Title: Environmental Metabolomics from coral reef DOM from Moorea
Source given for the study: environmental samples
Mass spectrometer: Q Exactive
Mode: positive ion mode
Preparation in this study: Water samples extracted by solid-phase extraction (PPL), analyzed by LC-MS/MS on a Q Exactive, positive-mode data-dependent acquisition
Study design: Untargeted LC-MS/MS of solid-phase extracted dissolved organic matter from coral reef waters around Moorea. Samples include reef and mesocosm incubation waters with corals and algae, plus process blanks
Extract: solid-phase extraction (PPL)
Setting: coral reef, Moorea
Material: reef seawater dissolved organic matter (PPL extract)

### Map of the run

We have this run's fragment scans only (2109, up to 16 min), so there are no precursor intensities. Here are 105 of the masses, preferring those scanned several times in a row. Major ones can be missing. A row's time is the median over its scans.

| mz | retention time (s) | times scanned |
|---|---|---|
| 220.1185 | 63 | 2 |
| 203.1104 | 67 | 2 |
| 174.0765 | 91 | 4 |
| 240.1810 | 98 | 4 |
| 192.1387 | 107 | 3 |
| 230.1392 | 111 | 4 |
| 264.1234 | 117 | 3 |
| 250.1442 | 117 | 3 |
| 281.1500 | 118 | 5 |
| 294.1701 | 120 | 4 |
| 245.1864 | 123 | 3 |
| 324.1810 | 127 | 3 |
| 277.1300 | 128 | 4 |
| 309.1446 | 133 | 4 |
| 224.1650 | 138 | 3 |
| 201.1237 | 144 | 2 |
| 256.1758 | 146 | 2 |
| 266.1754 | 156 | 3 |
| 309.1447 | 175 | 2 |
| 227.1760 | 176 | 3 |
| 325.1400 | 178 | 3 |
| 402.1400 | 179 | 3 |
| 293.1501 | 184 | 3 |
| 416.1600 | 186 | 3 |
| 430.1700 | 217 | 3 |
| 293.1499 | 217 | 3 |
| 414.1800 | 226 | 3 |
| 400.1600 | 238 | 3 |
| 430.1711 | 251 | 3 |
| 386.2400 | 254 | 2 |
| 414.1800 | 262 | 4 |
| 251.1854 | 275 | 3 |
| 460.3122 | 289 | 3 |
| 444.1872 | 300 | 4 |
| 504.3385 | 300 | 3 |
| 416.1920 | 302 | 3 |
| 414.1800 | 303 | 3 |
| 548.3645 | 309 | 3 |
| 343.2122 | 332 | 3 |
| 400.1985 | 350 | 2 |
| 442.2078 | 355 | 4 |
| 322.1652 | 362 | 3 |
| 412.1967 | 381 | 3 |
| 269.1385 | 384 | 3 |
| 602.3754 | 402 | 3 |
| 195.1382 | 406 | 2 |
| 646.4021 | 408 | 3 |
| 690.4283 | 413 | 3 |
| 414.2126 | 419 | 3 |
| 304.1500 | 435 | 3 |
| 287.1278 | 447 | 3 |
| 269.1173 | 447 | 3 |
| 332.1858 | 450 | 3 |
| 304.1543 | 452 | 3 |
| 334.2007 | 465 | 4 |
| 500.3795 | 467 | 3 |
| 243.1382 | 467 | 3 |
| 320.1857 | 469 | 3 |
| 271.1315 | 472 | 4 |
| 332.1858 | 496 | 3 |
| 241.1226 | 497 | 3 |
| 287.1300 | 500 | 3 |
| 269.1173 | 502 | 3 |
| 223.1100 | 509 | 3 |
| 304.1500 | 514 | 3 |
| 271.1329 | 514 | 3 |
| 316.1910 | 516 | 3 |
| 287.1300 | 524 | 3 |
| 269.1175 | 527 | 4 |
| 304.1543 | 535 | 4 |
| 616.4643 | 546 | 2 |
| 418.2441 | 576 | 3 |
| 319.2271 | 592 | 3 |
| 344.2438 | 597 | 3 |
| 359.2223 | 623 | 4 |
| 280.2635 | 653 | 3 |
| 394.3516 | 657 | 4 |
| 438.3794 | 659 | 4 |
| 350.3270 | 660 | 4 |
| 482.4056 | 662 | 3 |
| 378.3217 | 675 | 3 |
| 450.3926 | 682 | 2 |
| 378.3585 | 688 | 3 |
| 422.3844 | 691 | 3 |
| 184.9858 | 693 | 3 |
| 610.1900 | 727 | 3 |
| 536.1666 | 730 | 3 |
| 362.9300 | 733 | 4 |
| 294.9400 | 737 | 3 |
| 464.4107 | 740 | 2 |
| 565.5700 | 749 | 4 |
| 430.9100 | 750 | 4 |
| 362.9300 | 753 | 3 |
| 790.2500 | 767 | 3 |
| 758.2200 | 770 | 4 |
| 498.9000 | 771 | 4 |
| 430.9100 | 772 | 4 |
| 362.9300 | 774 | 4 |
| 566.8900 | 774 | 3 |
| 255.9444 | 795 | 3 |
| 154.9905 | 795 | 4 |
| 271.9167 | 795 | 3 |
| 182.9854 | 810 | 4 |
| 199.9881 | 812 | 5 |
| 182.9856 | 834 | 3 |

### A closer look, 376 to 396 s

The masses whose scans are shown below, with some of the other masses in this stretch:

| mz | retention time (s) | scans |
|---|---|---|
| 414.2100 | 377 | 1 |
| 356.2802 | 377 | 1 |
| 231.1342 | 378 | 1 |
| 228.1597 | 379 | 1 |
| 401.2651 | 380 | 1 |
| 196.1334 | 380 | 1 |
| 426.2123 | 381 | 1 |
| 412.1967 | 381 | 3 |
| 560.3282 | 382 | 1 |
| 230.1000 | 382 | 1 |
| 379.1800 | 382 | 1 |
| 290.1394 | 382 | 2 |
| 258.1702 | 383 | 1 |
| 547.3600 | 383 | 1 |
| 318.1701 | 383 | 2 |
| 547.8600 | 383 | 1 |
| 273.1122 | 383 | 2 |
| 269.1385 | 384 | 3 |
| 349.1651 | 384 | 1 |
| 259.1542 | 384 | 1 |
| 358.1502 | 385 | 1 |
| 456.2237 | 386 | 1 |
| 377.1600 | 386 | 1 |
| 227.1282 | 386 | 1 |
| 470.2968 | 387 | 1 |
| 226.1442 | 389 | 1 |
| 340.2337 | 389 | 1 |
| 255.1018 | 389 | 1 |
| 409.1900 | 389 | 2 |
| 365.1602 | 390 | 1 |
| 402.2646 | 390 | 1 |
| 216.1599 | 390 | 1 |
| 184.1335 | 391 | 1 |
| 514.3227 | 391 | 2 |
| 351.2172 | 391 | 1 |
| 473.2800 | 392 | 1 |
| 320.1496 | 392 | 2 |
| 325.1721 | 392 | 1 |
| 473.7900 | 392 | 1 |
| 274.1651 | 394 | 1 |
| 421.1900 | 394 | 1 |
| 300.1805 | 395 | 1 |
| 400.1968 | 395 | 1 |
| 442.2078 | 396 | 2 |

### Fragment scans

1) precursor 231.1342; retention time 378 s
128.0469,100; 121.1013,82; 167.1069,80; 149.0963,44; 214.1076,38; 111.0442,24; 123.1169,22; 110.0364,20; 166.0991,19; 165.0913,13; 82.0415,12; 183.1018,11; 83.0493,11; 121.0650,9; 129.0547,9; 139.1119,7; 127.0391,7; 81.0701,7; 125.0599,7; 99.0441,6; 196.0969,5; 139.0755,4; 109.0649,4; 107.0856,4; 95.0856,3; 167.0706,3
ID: Ion C10H19N2O4+, likely [M+NH4]+ of C10H15NO4; structure open. (p = 0.95).
Peak assignments: 81.0701: C6H9+ | 83.0493: C5H7O+ | 99.0441: C5H7O2+ | 109.0649: C7H9O+ | 110.0364: C6H6O2+• | 111.0442: C6H7O2+ | 121.0650: C8H9O+ | 121.1013: C9H13+ | 123.1169: C9H15+ | 125.0599: C7H9O2+ | 127.0391: C6H7O3+ | 129.0547: C6H9O3+ | 139.0755: C8H11O2+ | 139.1119: C9H15O+ | 196.0969: C10H14NO3+ | 214.1076: C10H16NO4+

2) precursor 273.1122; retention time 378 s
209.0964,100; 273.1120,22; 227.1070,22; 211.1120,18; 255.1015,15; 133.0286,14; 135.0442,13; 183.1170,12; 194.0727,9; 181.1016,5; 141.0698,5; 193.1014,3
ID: The ion is C16H17O4+. (p = 1.00).
Peak assignments: 133.0286: C8H5O2+ | 135.0442: C8H7O2+ | 141.0698: C11H9+ | 181.1016: C14H13+ | 183.1170: C14H15+ | 209.0964: C15H13O+ | 211.1120: C15H15O+ | 227.1070: C15H15O2+ | 255.1015: C16H15O3+ | 273.1120: C16H17O4+ precursor

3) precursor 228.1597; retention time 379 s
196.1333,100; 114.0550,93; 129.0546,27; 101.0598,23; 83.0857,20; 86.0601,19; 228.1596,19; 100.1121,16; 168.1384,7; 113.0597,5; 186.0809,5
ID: The ion is C12H22NO3+. (p = 1.00). Class: Fatty Acyls.
Peak assignments: 83.0857: C6H11+ | 86.0601: C4H8NO+ | 100.1121: C6H14N+ | 101.0598: C5H9O2+ | 113.0597: C6H9O2+ | 114.0550: C5H8NO2+ | 129.0546: C6H9O3+ | 168.1384: C10H18NO+ | 196.1333: C11H18NO2+ | 228.1596: C12H22NO3+ precursor

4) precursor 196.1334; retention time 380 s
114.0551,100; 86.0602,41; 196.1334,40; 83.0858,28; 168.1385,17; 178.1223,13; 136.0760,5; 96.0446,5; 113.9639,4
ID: The ion is C11H18NO2+. May be an in-source fragment. (p = 0.99).
Peak assignments: 83.0858: C6H11+ | 86.0602: C4H8NO+ | 96.0446: C5H6NO+ | 114.0551: C5H8NO2+ | 136.0760: C8H10NO+ | 168.1385: C10H18NO+ | 178.1223: C11H16NO+ | 196.1334: C11H18NO2+ precursor

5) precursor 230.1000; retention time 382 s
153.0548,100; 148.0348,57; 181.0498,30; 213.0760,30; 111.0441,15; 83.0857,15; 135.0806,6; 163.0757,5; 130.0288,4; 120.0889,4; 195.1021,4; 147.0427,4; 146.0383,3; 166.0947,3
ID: No formula scored well. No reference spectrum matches.

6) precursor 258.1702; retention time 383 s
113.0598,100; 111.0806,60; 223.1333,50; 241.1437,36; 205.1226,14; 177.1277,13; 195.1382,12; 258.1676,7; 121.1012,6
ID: The ion is C13H24NO4+. (p = 1.00). Class: Lactones.
Peak assignments: 111.0806: C7H11O+ | 113.0598: C6H9O2+ | 121.1012: C9H13+ | 177.1277: C12H17O+ | 195.1382: C12H19O2+ | 205.1226: C13H17O2+ | 223.1333: C13H19O3+ | 241.1437: C13H21O4+ | 258.1676: C13H24NO4+ precursor

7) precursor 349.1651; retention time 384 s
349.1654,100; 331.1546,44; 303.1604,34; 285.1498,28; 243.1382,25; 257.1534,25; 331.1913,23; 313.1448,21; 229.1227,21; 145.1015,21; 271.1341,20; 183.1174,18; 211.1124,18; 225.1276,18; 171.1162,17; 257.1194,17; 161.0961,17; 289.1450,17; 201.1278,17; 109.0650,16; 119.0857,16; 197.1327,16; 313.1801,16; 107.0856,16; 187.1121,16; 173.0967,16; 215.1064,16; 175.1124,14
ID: The ion is C19H25O6+. (p = 1.00).
Peak assignments: 107.0856: C8H11+ | 109.0650: C7H9O+ | 119.0857: C9H11+ | 145.1015: C11H13+ | 161.0961: C11H13O+ | 171.1162: C13H15+ | 173.0967: C12H13O+ | 175.1124: C12H15O+ | 183.1174: C14H15+ | 187.1121: C13H15O+ | 197.1327: C15H17+ | 201.1278: C14H17O+ | 211.1124: C15H15O+ | 215.1064: C14H15O2+ | 225.1276: C16H17O+ | 229.1227: C15H17O2+ | 243.1382: C16H19O2+ | 257.1534: C17H21O2+ | 271.1341: C17H19O3+ | 285.1498: C18H21O3+ | 303.1604: C18H23O4+ | 313.1448: C19H21O4+ | 331.1546: C19H23O5+ | 349.1654: C19H25O6+ precursor

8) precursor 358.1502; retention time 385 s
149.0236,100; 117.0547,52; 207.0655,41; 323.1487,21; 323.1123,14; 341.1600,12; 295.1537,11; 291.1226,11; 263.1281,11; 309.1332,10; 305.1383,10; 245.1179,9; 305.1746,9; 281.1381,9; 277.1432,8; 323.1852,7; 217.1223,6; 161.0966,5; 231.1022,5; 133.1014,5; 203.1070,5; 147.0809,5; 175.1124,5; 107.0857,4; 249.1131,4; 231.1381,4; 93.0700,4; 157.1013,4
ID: Ion C16H24NO8+, likely [M+NH4]+ of C16H20O8; structure open. (p = 0.94). Class: Benzene and substituted derivatives.
Peak assignments: 93.0700: C7H9+ | 107.0857: C8H11+ | 117.0547: C5H9O3+ | 133.1014: C10H13+ | 147.0809: C10H11O+ | 149.0236: C8H5O3+ | 157.1013: C12H13+ | 161.0966: C11H13O+ | 175.1124: C12H15O+ | 203.1070: C13H15O2+ | 207.0655: C11H11O4+ | 217.1223: C14H17O2+ | 231.1022: C14H15O3+ | 231.1381: C15H19O2+ | 245.1179: C15H17O3+ | 249.1131: C14H17O4+ | 263.1281: C15H19O4+ | 281.1381: C15H21O5+ | 323.1123: C16H19O7+

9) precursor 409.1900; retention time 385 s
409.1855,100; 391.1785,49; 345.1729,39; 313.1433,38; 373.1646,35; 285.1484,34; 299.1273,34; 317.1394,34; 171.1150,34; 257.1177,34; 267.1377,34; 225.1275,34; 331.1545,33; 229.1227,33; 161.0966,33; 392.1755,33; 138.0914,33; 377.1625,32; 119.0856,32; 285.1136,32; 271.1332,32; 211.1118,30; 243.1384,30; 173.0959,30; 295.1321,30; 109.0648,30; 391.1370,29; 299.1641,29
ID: Probably not a sample metabolite as such: calcium adduct ion, CaC17H36NO5Cl+. A better scan would help confirm this. (p = 0.79)

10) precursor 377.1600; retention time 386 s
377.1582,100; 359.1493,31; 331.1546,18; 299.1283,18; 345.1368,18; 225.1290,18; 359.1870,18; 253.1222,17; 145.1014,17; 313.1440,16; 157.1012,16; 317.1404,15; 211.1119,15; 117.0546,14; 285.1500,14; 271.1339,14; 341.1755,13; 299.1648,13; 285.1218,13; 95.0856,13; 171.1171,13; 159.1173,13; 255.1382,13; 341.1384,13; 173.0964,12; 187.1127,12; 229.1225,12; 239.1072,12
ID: The ion is C20H25O7+. (p = 1.00).
Peak assignments: 95.0856: C7H11+ | 117.0546: C5H9O3+ | 145.1014: C11H13+ | 157.1012: C12H13+ | 159.1173: C12H15+ | 171.1171: C13H15+ | 173.0964: C12H13O+ | 187.1127: C13H15O+ | 211.1119: C15H15O+ | 229.1225: C15H17O2+ | 239.1072: C16H15O2+ | 253.1222: C17H17O2+ | 255.1382: C17H19O2+ | 271.1339: C17H19O3+ | 299.1283: C18H19O4+ | 299.1648: C19H23O3+ | 313.1440: C19H21O4+ | 331.1546: C19H23O5+ | 341.1384: C20H21O5+ | 359.1493: C20H23O6+ | 377.1582: C20H25O7+ precursor

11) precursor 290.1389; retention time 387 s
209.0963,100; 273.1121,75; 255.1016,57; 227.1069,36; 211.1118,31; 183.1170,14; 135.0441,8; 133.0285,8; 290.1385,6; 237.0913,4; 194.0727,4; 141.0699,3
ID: The ion is C16H20NO4+. (p = 1.00).
Peak assignments: 133.0285: C8H5O2+ | 135.0441: C8H7O2+ | 183.1170: C14H15+ | 209.0963: C15H13O+ | 211.1118: C15H15O+ | 227.1069: C15H15O2+ | 237.0913: C16H13O2+ | 255.1016: C16H15O3+ | 273.1121: C16H17O4+ | 290.1385: C16H20NO4+ precursor

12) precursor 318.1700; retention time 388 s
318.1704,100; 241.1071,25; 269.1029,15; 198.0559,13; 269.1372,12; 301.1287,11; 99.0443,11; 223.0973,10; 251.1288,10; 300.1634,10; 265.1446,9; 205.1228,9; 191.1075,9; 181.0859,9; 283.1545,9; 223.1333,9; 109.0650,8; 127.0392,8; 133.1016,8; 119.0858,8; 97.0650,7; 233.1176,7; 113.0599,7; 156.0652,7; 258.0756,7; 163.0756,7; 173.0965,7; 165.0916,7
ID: Tentative composition C18H24NO4+. (p = 0.54).
Peak assignments: 97.0650: C6H9O+ | 99.0443: C5H7O2+ | 109.0650: C7H9O+ | 113.0599: C6H9O2+ | 119.0858: C9H11+ | 127.0392: C6H7O3+ | 133.1016: C10H13+ | 156.0652: C7H10NO3+ | 163.0756: C10H11O2+ | 165.0916: C10H13O2+ | 173.0965: C12H13O+ | 181.0859: C10H13O3+ | 191.1075: C12H15O2+ | 205.1228: C13H17O2+ | 223.0973: C12H15O4+ | 223.1333: C13H19O3+ | 233.1176: C14H17O3+ | 251.1288: C14H19O4+ | 265.1446: C15H21O4+ | 318.1704: C18H24NO4+ precursor

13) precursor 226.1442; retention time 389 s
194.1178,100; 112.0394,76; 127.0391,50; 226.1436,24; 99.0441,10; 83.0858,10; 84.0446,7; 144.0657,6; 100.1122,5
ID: Ion C12H20NO3+, likely [M+H]+ of C12H19NO3; structure open. (p = 0.93).
Peak assignments: 83.0858: C6H11+ | 84.0446: C4H6NO+ | 99.0441: C5H7O2+ | 100.1122: C6H14N+ | 112.0394: C5H6NO2+ | 127.0391: C6H7O3+ | 144.0657: C6H10NO3+ | 194.1178: C11H16NO2+ | 226.1436: C12H20NO3+ precursor

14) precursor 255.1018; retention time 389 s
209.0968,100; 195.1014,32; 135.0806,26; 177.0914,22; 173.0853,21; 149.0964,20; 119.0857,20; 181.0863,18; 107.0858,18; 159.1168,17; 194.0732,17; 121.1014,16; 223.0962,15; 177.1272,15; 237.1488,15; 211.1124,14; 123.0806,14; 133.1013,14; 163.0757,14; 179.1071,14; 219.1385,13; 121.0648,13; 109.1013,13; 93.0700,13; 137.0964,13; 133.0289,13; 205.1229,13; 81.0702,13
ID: The ion is C16H15O3+. (p = 1.00).
Peak assignments: 81.0702: C6H9+ | 93.0700: C7H9+ | 107.0858: C8H11+ | 119.0857: C9H11+ | 121.0648: C8H9O+ | 123.0806: C8H11O+ | 133.0289: C8H5O2+ | 135.0806: C9H11O+ | 163.0757: C10H11O2+ | 194.0732: C14H10O+• | 209.0968: C15H13O+ | 211.1124: C15H15O+

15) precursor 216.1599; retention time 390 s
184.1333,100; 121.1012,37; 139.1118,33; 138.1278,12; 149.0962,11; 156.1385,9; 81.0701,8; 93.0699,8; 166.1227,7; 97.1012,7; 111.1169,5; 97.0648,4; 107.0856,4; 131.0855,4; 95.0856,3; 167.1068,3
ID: Ion C11H22NO3+, likely [M+H]+ of C11H21NO3; structure open. (p = 1.00). Class: Fatty Acyls.
Peak assignments: 81.0701: C6H9+ | 93.0699: C7H9+ | 97.0648: C6H9O+ | 97.1012: C7H13+ | 111.1169: C8H15+ | 121.1012: C9H13+ | 138.1278: C9H16N+ | 139.1118: C9H15O+ | 149.0962: C10H13O+ | 156.1385: C9H18NO+ | 166.1227: C10H16NO+ | 184.1333: C10H18NO2+

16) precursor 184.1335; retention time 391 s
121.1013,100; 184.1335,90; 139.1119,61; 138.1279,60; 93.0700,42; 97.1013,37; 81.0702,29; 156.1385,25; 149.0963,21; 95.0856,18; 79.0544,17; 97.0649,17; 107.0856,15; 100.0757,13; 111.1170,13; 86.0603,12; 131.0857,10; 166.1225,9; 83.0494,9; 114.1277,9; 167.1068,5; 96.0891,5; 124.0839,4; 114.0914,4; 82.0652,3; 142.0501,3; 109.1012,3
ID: Level 3: related to the [M+H-H2O]+ ion of Sebacic acid, O=C(O)CCCCCCCCC(=O)O, with +HN -O (-0.9840 Da). Ion formula C10H18NO2+. Treat the relationship as a lead only.
Peak assignments: 79.0544: C6H7+ | 81.0702: C6H9+ | 82.0652: C5H8N+ | 83.0494: C5H7O+ | 93.0700: C7H9+ | 95.0856: C7H11+ | 97.0649: C6H9O+ | 97.1013: C7H13+ | 107.0856: C8H11+ | 111.1170: C8H15+ | 121.1013: C9H13+ | 131.0857: C10H11+ | 138.1279: C9H16N+ | 139.1119: C9H15O+ | 149.0963: C10H13O+ | 156.1385: C9H18NO+ | 166.1225: C10H16NO+ | 167.1068: C10H15O2+ | 184.1335: C10H18NO2+ precursor

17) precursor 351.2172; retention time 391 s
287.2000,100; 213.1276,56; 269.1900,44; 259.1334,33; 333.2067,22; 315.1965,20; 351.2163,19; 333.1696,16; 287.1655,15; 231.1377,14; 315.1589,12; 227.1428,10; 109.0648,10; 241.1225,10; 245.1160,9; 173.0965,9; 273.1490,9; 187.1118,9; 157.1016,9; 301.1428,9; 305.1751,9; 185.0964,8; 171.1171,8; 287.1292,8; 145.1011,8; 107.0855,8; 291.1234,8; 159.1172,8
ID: The ion is C20H31O5+. (p = 1.00).
Peak assignments: 107.0855: C8H11+ | 109.0648: C7H9O+ | 145.1011: C11H13+ | 157.1016: C12H13+ | 159.1172: C12H15+ | 171.1171: C13H15+ | 173.0965: C12H13O+ | 185.0964: C13H13O+ | 187.1118: C13H15O+ | 231.1377: C15H19O2+ | 269.1900: C19H25O+ | 273.1490: C17H21O3+ | 287.1655: C18H23O3+ | 287.2000: C19H27O2+ | 305.1751: C18H25O4+ | 315.1965: C20H27O3+ | 333.2067: C20H29O4+ | 351.2163: C20H31O5+ precursor

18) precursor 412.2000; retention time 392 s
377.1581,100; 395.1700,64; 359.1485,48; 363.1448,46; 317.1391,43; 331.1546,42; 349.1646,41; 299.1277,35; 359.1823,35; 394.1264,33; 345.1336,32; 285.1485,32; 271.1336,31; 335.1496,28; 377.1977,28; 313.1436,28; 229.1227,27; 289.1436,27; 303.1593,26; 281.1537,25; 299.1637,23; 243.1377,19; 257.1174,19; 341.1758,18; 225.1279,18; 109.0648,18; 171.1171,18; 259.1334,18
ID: By mass alone: 171.1171 C13H15+, 109.0648 C7H9O+. No formula scored well. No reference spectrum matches.

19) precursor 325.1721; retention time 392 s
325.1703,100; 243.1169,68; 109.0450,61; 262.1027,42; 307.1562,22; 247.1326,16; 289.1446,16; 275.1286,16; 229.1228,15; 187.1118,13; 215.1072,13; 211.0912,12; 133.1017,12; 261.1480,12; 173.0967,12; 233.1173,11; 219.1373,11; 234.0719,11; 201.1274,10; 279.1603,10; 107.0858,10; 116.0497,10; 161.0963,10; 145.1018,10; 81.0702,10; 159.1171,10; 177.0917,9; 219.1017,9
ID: [M+H]+ of C20H21FN2O; probably Citalopram, CN(C)CCCC1(c2ccc(F)cc2)OCc2cc(C#N)ccc21 or a near isomer. (p = 0.89).
Chance of each structure for C20H21FN2O [M+H]+: Citalopram, CN(C)CCCC1(c2ccc(F)cc2)OCc2cc(C#N)ccc21 0.10 | something else 0.90
Peak assignments: 81.0702: C6H9+ | 109.0450: C7H6F+ | 116.0497: C8H6N+ | 159.1171: C12H15+ | 161.0963: C11H13O+ | 173.0967: C12H13O+ | 187.1118: C13H15O+ | 201.1274: C14H17O+ | 211.0912: C15H12F+ | 243.1169: C19H15+ | 262.1027: C18H13FN+ | 325.1703: C20H22FN2O+ precursor

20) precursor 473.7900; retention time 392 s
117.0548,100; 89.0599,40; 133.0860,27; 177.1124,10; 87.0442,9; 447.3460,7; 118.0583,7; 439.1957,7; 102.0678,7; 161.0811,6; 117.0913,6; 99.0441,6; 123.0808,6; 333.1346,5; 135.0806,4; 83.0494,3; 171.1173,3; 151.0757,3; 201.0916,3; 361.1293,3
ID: By mass alone: 161.0811 C7H13O4+, 133.0860 C6H13O3+, 123.0808 C8H11O+, 117.0913 C6H13O2+, 117.0548 C5H9O3+, 99.0441 C5H7O2+, 89.0599 C4H9O2+, 87.0442 C4H7O2+. Often a marker: 133.0860 (polyethylene glycol unit), 89.0599 (polyethylene glycol unit); isomers are possible. No formula scored well. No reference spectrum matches.

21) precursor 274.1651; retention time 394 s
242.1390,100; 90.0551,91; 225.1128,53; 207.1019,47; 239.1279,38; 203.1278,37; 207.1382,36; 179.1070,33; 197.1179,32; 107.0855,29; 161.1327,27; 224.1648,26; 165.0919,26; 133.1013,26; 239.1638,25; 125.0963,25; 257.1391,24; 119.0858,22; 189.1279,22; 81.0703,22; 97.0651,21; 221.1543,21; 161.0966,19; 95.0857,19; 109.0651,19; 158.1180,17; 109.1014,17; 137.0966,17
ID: The ion is C13H24NO5+. (p = 0.99).
Peak assignments: 81.0703: C6H9+ | 95.0857: C7H11+ | 97.0651: C6H9O+ | 107.0855: C8H11+ | 109.0651: C7H9O+ | 109.1014: C8H13+ | 119.0858: C9H11+ | 125.0963: C8H13O+ | 133.1013: C10H13+ | 137.0966: C9H13O+ | 158.1180: C8H16NO2+ | 161.0966: C11H13O+ | 161.1327: C12H17+ | 165.0919: C10H13O2+ | 179.1070: C11H15O2+ | 197.1179: C11H17O3+ | 203.1278: C10H19O4+ | 207.1019: C12H15O3+ | 225.1128: C12H17O4+ | 239.1279: C13H19O4+ | 242.1390: C12H20NO4+ | 257.1391: C13H21O5+

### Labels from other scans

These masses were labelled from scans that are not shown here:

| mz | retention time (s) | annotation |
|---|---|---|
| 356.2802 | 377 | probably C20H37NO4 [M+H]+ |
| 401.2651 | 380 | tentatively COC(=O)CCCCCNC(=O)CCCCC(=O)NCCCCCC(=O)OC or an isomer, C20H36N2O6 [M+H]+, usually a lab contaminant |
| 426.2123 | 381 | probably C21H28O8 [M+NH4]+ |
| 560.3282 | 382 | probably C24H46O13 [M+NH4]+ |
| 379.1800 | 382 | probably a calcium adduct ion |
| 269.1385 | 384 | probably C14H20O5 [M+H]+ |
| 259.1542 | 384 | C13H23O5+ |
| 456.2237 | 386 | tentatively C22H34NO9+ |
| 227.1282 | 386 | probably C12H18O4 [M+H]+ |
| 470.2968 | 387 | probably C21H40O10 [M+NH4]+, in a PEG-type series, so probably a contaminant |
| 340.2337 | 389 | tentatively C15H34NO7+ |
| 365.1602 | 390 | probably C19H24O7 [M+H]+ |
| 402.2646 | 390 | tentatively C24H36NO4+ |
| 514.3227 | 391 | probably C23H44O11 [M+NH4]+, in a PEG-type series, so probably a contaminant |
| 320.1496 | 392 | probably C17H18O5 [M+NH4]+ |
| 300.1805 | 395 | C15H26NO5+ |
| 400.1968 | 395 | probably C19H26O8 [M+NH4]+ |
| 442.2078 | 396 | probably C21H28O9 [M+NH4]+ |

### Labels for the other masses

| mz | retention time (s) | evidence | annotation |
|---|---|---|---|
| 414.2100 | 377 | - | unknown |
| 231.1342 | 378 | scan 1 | probably C10H15NO4 [M+NH4]+ |
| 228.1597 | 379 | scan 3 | C12H22NO3+ |
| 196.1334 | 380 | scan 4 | C11H18NO2+ |
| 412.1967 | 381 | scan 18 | unknown |
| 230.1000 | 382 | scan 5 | unknown |
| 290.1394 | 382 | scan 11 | C16H20NO4+ |
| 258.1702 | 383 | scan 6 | C13H24NO4+ |
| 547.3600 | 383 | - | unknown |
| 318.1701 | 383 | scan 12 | tentatively C18H24NO4+ |
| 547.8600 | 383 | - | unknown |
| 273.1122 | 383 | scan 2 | C16H17O4+ |
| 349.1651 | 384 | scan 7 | C19H25O6+ |
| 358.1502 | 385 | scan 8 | probably C16H20O8 [M+NH4]+ |
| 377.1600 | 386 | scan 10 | C20H25O7+ |
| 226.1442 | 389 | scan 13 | probably C12H19NO3 [M+H]+ |
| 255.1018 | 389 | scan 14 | C16H15O3+ |
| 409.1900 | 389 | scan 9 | probably a calcium adduct ion |
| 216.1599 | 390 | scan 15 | probably C11H21NO3 [M+H]+ |
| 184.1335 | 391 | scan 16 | C10H18NO2+ |
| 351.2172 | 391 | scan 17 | C20H31O5+ |
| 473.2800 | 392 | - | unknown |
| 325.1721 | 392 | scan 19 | likely Citalopram or an isomer, C20H21FN2O [M+H]+ |
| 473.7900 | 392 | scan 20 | unknown |
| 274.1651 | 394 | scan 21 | C13H24NO5+ |
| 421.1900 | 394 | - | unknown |